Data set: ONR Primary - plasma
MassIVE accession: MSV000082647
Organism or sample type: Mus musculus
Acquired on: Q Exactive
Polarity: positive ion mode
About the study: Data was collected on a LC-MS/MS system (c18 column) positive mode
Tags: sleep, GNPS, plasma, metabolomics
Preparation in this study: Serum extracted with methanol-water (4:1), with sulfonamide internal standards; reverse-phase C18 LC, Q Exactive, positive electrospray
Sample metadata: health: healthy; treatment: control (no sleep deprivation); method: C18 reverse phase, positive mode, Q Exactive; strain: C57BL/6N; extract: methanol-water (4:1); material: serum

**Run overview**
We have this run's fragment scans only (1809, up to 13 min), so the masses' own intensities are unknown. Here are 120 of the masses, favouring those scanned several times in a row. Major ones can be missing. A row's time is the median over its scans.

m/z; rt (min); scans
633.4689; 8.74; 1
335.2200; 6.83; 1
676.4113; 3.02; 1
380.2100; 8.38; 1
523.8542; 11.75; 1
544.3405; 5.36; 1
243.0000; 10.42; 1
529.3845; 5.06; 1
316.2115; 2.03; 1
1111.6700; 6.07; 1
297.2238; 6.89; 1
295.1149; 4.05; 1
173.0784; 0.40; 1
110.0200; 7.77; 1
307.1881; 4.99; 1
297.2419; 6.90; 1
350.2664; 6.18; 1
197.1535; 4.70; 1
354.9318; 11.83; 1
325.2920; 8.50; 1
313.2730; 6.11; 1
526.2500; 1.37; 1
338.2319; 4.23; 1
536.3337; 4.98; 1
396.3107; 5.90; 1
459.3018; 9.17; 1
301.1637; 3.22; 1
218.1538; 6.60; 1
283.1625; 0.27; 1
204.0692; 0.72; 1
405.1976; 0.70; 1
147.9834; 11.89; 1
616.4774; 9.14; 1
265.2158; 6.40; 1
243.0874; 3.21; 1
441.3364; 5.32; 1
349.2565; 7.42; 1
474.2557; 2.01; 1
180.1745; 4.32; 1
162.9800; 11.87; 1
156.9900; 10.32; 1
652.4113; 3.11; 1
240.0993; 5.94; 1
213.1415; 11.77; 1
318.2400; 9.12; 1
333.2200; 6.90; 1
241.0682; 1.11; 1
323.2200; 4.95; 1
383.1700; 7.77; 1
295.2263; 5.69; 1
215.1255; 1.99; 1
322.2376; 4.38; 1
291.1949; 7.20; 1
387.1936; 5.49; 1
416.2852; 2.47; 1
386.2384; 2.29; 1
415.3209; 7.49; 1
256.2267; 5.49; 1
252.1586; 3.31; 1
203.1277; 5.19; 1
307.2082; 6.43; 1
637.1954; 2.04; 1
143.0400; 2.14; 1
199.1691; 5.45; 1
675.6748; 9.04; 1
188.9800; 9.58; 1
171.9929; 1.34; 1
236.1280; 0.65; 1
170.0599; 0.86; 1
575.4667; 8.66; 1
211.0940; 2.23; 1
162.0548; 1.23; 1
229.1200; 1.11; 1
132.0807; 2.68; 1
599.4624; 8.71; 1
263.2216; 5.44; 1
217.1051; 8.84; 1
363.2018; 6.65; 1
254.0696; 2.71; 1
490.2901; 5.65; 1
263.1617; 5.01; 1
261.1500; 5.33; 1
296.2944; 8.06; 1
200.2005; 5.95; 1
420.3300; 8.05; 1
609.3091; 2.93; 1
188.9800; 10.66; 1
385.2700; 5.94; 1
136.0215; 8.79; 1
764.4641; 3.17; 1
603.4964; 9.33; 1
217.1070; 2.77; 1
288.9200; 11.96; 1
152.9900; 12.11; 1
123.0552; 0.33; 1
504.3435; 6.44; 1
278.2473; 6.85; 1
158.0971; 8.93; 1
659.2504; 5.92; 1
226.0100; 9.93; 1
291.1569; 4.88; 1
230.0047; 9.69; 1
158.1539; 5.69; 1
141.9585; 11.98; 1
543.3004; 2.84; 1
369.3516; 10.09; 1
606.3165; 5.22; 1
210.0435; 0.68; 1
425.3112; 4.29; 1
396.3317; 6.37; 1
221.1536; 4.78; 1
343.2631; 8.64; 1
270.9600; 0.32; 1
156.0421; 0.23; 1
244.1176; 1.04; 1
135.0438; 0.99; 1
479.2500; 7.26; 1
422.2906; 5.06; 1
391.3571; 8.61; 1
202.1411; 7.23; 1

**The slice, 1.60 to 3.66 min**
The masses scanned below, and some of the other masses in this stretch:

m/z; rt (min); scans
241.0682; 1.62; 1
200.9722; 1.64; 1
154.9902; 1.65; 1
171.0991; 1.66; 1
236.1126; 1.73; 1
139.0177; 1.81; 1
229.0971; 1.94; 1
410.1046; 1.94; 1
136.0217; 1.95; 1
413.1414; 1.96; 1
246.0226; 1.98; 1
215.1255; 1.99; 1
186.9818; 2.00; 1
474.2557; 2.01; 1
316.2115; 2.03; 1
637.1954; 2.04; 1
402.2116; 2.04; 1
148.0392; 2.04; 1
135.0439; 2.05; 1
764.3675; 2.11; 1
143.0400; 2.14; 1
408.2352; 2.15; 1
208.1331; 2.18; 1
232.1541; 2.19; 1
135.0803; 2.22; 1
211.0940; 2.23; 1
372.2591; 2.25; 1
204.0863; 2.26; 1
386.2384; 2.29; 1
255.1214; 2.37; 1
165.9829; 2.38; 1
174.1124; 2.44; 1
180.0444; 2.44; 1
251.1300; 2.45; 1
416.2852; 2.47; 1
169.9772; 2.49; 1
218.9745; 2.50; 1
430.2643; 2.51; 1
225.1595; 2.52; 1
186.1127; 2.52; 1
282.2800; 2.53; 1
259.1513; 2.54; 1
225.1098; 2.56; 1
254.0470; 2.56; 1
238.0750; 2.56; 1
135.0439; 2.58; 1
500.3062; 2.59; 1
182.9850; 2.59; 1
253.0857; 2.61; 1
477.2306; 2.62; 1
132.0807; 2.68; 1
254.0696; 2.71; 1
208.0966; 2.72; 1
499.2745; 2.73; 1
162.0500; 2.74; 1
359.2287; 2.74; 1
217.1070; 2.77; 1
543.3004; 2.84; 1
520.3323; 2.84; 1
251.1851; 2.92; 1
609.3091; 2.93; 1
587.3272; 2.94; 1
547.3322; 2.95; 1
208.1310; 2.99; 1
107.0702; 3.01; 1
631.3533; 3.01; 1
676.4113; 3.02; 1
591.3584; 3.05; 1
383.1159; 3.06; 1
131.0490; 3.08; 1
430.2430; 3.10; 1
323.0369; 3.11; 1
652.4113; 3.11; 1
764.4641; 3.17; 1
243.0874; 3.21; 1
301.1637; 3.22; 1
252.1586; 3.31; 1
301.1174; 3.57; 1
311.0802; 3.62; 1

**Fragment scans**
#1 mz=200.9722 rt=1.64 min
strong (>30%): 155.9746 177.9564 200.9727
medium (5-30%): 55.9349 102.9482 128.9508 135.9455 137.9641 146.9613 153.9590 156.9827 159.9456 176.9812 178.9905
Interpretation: Likely inorganic or metal-containing ion. Estimated probability 0.80.

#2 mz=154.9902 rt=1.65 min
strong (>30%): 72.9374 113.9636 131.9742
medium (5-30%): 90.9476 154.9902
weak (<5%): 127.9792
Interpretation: Likely inorganic or metal-containing ion. Estimated probability 0.80.

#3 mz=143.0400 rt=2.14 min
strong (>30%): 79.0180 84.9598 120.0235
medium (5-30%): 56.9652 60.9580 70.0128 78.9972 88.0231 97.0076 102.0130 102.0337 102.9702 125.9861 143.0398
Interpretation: Unassigned.

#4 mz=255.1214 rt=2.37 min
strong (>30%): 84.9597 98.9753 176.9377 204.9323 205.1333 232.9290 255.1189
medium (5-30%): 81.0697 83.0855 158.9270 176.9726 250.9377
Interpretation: Fragments with one fitting formula: 83.0855 C6H11+, 81.0697 C6H9+.

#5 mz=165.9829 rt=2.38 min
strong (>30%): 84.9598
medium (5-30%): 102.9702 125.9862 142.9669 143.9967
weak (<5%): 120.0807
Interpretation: Likely inorganic or metal-containing ion. Estimated probability 0.80.

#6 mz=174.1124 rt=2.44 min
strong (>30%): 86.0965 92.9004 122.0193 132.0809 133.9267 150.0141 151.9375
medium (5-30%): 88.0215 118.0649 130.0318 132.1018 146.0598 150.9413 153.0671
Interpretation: The ion is C8H16NO3+. Much of the strong signal is not assigned to this ion.

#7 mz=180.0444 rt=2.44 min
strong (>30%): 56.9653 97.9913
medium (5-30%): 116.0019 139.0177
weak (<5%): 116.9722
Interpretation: Probably not a sample metabolite as such: calcium adduct ion, CaC6H10N3O+. Estimated probability 0.94.

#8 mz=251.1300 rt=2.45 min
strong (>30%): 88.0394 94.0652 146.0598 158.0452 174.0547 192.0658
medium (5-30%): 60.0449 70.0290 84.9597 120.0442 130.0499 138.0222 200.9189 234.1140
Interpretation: Fragments with one fitting formula: 94.0652 C6H8N+.

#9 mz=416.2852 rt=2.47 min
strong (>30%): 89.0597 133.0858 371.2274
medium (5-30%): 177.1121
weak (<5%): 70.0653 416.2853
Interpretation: Likely formula C18H38O9 ([M+NH4]+, ion C18H42NO9+). Estimated probability 0.84. Class: Organooxygen compounds.
Chance of each structure for C18H38O9 [M+NH4]+: 3,6,9,12,15,18,21,24-octaoxahexacosan-1-ol, CCOCCOCCOCCOCCOCCOCCOCCOCCO: 0.41; none of these: 0.59
Peak assignments: 89.0597: C4H9O2+; 133.0858: C6H13O3+; 177.1121: C8H17O4+; 371.2274: C16H35O9+ (C2H7N lost); 416.2853: C18H42NO9+ (precursor)

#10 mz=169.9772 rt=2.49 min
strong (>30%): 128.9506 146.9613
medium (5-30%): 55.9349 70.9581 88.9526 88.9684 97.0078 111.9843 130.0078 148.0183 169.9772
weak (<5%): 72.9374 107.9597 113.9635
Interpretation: Likely inorganic or metal-containing ion. Estimated probability 0.80.

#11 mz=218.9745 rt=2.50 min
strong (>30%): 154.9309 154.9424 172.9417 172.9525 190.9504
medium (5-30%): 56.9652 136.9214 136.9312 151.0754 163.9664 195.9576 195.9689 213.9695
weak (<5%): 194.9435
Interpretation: Likely inorganic or metal-containing ion. Estimated probability 0.80.

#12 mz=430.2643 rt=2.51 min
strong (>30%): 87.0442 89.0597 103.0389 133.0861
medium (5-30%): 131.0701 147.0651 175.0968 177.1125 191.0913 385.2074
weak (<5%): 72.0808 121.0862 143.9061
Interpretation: [M+NH4]+ of C18H36O10; best candidate, uncertain: CCOC(=O)COCCOCCOCCOCCOCCOCCOCCO. Estimated probability 0.69. Class: Carboxylic acids and derivatives.
Chance of each structure for C18H36O10 [M+NH4]+: CCOC(=O)COCCOCCOCCOCCOCCOCCOCCO: 0.69; COC(=O)CCOCCOCCOCCOCCOCCOCCOCCO: 0.05; none of these: 0.26
Peak assignments: 87.0442: C4H7O2+; 89.0597: C4H9O2+; 103.0389: C4H7O3+; 121.0862: C5H13O3+; 131.0701: C6H11O3+; 133.0861: C6H13O3+; 147.0651: C6H11O4+; 175.0968: C8H15O4+; 177.1125: C8H17O4+; 191.0913: C8H15O5+; 385.2074: C16H33O10+ (C2H7N lost)

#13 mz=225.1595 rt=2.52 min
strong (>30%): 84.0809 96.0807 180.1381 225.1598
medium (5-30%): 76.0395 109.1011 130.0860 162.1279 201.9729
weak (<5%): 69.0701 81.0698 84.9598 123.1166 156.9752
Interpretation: Best ion formula, uncertain: C12H21N2O2+. Estimated probability 0.68.
Peak assignments: 69.0701: C5H9+; 76.0395: C2H6NO2+; 81.0698: C6H9+; 84.0809: C5H10N+; 96.0807: C6H10N+; 109.1011: C8H13+; 123.1166: C9H15+; 130.0860: C6H12NO2+ (C6H9N lost); 162.1279: C11H16N+ (CH5NO2 lost); 180.1381: C11H18NO+ (CH3NO lost); 225.1598: C12H21N2O2+ (precursor)

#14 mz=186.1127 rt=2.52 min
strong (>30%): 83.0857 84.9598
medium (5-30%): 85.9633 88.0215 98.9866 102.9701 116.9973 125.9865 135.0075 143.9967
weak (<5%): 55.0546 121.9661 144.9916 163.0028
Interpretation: Best ion formula, uncertain: C9H16NO3+. Much of the strong signal is not assigned to this ion.

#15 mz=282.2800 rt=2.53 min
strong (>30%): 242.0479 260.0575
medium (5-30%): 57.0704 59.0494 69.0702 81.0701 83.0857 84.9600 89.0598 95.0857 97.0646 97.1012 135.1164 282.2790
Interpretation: Fragments with one fitting formula: 97.1012 C7H13+, 97.0646 C6H9O+, 95.0857 C7H11+, 83.0857 C6H11+, 81.0701 C6H9+, 69.0702 C5H9+, 59.0494 C3H7O+, 57.0704 C4H9+.

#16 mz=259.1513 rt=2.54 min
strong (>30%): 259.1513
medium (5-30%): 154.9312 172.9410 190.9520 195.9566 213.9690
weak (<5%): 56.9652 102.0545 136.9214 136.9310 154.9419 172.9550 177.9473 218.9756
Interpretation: Likely inorganic or metal-containing ion. Estimated probability 0.80.

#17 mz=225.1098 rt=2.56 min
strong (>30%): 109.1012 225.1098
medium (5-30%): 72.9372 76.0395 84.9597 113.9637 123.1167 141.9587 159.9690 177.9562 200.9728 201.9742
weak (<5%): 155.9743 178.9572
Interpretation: Best ion formula, uncertain: C10H18NaO4+. The call may need more than this one scan.

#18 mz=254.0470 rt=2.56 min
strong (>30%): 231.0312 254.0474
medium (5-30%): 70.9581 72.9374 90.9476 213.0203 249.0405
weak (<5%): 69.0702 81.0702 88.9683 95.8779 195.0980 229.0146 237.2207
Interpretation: Probably not a sample metabolite as such: iron adduct ion, FeC10H16NO3+. Estimated probability 0.74.

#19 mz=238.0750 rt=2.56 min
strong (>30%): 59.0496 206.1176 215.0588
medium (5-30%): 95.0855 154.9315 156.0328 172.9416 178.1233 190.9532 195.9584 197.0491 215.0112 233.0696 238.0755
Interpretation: Fragments with one fitting formula: 95.0855 C7H11+, 59.0496 C3H7O+.

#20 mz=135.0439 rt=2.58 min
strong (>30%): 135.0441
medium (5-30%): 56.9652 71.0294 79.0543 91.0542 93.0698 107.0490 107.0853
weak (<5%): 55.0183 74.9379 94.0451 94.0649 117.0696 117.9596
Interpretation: The ion is C8H7O2+.

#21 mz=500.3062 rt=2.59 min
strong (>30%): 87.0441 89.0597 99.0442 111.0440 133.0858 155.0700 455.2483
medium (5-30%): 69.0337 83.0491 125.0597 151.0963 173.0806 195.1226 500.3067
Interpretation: Best ion formula, uncertain: C22H46NO11+. Estimated probability 0.64.
Chance of each structure for C22H42O11 [M+NH4]+: CCOCCOCCOCCOC1COC2C(OCCOCCOCCOCCO)COC12 (in silico): 0.12; none of these: 0.88
Peak assignments: 69.0337: C4H5O+; 83.0491: C5H7O+; 87.0441: C4H7O2+; 89.0597: C4H9O2+; 99.0442: C5H7O2+; 111.0440: C6H7O2+; 125.0597: C7H9O2+; 133.0858: C6H13O3+; 151.0963: C6H15O4+; 155.0700: C8H11O3+; 173.0806: C8H13O4+; 195.1226: C8H19O5+; 455.2483: C20H39O11+ (C2H7N lost); 500.3067: C22H46NO11+ (precursor)

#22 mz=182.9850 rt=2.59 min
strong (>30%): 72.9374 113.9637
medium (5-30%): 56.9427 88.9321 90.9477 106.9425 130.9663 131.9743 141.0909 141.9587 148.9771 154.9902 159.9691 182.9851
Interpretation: Likely inorganic or metal-containing ion. Estimated probability 0.80.

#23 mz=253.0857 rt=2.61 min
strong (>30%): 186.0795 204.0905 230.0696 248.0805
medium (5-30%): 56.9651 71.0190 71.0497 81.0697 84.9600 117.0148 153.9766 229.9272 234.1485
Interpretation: Probably not a sample metabolite as such: calcium adduct ion, CaC10H17N2O3+. Estimated probability 0.69.

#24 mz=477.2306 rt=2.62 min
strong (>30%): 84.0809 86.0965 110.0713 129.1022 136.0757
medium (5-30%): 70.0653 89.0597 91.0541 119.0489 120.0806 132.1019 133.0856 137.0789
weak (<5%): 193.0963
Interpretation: Fragments with one fitting formula: 136.0757 C8H10NO+, 133.0856 C6H13O3+, 132.1019 C6H14NO2+, 129.1022 C6H13N2O+, 120.0806 C8H10N+, 110.0713 C5H8N3+, 91.0541 C7H7+, 89.0597 C4H9O2+, 86.0965 C5H12N+, 84.0809 C5H10N+, 70.0653 C4H8N+. Commonly read as 136.0757 (tyrosine immonium), 110.0713 (histidine immonium), 91.0541 (benzyl or tropylium), though other structures fit.

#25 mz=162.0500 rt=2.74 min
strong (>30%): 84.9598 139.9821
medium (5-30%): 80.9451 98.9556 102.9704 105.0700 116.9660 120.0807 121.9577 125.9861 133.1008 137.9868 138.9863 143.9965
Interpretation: Unassigned.

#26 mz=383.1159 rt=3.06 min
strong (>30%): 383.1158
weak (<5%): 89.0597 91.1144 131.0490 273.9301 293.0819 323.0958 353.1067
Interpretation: Tentative formulas, best first: C18H23O7S+, score 0.76. The first would be C18H22O7S as [M+H]+. Assuming C18H23O7S+: peaks explained: 353.1067 C17H21O6S+, 323.0958 C16H19O5S+, 293.0819 C18H13O4+, 131.0490 C9H7O+, 89.0597 C4H9O2+. Mass differences fit CH2O to 353.1067, C2H4O2 to 323.0958.

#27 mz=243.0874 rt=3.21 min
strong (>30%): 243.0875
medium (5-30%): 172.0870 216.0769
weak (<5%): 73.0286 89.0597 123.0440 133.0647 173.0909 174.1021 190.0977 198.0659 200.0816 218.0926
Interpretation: C12H10N4O2, seen as [M+H]+. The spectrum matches lumichrome, n1c(O)nc2nc3cc(C)c(C)cc3nc2c1O (MSI level 2).
Peak assignments: 172.0870: C10H10N3+ (C2HNO2 lost); 198.0659: C11H8N3O+ (CH3NO lost); 200.0816: C11H10N3O+ (HNCO lost); 216.0769: C11H10N3O2+ (HCN lost); 243.0875: C12H11N4O2+ (precursor)

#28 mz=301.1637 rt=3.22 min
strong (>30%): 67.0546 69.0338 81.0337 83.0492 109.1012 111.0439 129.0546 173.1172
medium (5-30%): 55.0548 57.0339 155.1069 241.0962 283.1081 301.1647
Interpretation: The ion is C15H25O6+. Estimated probability 0.97.
Peak assignments: 55.0548: C4H7+; 57.0339: C3H5O+; 67.0546: C5H7+; 69.0338: C4H5O+; 81.0337: C5H5O+; 83.0492: C5H7O+; 109.1012: C8H13+; 111.0439: C6H7O2+; 129.0546: C6H9O3+; 155.1069: C9H15O2+; 173.1172: C9H17O3+; 301.1647: C15H25O6+ (precursor)

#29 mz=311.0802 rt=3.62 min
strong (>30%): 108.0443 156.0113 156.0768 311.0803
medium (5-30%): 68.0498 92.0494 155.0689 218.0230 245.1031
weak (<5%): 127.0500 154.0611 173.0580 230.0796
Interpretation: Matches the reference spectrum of Sulfadimethoxine. Formula C12H14N4O4S, ion [M+H]+, structure COc1cc(NS(=O)(=O)c2ccc(N)cc2)nc(OC)n1. (Benzenoids > Benzene and substituted derivatives).
Peak assignments: 92.0494: C6H6N+; 108.0443: C6H6NO+; 127.0500: C5H7N2O2+; 154.0611: C6H8N3O2+; 156.0113: C6H6NO2S+; 156.0768: C6H10N3O2+; 218.0230: C6H8N3O4S+ (C6H7N lost); 245.1031: C12H13N4O2+ (H2O2S lost); 311.0803: C12H15N4O4S+ (precursor)

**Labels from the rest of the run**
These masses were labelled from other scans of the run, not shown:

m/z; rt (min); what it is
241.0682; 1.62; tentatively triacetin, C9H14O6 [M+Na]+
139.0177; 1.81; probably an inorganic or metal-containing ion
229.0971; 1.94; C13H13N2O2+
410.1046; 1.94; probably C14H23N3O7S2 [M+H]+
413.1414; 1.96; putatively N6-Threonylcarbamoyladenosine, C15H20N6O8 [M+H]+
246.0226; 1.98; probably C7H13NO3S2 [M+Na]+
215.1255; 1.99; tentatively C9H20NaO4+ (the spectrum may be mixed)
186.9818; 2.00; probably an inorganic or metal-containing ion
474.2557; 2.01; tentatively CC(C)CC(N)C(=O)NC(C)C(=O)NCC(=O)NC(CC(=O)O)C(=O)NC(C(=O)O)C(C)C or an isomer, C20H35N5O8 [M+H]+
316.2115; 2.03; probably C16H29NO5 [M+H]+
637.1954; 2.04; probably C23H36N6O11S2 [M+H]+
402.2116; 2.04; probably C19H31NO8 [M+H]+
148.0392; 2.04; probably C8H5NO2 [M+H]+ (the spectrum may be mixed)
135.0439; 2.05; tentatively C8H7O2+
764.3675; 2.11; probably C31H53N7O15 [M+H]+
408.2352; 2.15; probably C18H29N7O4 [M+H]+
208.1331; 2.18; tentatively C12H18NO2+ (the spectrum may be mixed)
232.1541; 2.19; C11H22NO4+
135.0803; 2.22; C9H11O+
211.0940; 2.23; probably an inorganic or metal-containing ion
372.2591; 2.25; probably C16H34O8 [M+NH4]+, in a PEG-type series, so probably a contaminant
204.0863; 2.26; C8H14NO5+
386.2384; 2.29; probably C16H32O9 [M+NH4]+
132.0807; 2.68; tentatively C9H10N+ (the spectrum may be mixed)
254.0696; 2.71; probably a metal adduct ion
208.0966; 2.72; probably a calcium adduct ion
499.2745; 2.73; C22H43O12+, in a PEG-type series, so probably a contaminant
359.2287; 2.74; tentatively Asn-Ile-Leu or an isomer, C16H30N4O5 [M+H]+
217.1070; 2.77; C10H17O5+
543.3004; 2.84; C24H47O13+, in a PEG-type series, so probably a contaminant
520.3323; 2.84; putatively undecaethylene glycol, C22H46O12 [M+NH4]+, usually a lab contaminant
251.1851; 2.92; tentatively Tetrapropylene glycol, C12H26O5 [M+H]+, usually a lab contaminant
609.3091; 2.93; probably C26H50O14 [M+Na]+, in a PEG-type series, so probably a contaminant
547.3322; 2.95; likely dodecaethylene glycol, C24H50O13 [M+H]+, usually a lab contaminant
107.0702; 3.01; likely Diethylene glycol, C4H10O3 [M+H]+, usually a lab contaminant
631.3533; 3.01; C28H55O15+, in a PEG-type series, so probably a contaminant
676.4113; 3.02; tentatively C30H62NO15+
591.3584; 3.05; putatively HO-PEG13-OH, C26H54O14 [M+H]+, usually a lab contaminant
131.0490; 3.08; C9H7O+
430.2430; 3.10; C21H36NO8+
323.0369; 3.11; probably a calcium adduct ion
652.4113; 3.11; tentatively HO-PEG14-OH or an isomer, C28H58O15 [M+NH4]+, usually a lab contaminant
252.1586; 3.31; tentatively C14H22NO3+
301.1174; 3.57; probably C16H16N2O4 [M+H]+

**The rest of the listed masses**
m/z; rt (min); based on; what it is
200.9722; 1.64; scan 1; probably an inorganic or metal-containing ion
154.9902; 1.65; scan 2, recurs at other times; probably an inorganic or metal-containing ion (perhaps background, or a peak's tail)
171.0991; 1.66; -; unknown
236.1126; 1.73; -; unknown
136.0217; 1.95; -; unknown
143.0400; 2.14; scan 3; unknown
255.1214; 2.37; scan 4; unknown
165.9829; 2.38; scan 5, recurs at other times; probably an inorganic or metal-containing ion (perhaps background, or a peak's tail)
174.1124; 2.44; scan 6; probably C8H16NO3+ (the spectrum may be mixed)
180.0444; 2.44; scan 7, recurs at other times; probably a calcium adduct ion (perhaps background, or a peak's tail)
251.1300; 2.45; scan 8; unknown
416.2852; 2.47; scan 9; probably C18H38O9 [M+NH4]+, in a PEG-type series, so probably a contaminant
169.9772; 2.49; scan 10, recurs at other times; probably an inorganic or metal-containing ion (perhaps background, or a peak's tail)
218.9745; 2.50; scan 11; probably an inorganic or metal-containing ion
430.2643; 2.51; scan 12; tentatively CCOC(=O)COCCOCCOCCOCCOCCOCCOCCO, C18H36O10 [M+NH4]+, usually a lab contaminant
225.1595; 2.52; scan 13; tentatively C12H21N2O2+
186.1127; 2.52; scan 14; tentatively C9H16NO3+ (the spectrum may be mixed)
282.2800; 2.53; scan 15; unknown
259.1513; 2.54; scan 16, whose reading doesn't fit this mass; unknown
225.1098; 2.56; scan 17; tentatively C10H18NaO4+
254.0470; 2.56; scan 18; probably an iron adduct ion
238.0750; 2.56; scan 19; unknown
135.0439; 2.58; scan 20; probably C8H7O2+
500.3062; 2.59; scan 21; tentatively C22H46NO11+
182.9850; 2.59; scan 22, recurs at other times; probably an inorganic or metal-containing ion (perhaps background, or a peak's tail)
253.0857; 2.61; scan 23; probably a calcium adduct ion
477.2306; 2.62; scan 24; unknown
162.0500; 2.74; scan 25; unknown
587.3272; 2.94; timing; probably [M+H]+ of the molecule that gives 609.3091 (C26H50O14), in a PEG-type series, so probably a contaminant
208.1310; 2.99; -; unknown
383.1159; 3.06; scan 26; unknown
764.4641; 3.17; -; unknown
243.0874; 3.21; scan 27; putatively lumichrome, C12H10N4O2 [M+H]+
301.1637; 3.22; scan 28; C15H25O6+
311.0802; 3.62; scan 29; putatively Sulfadimethoxine, C12H14N4O4S [M+H]+, often an added standard

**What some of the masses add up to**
- At 2.93 min, 2 masses probably come from one molecule, C26H50O14, in a PEG-type series, so probably a contaminant: 609.3091 [M+Na]+ and 587.3272 [M+H]+.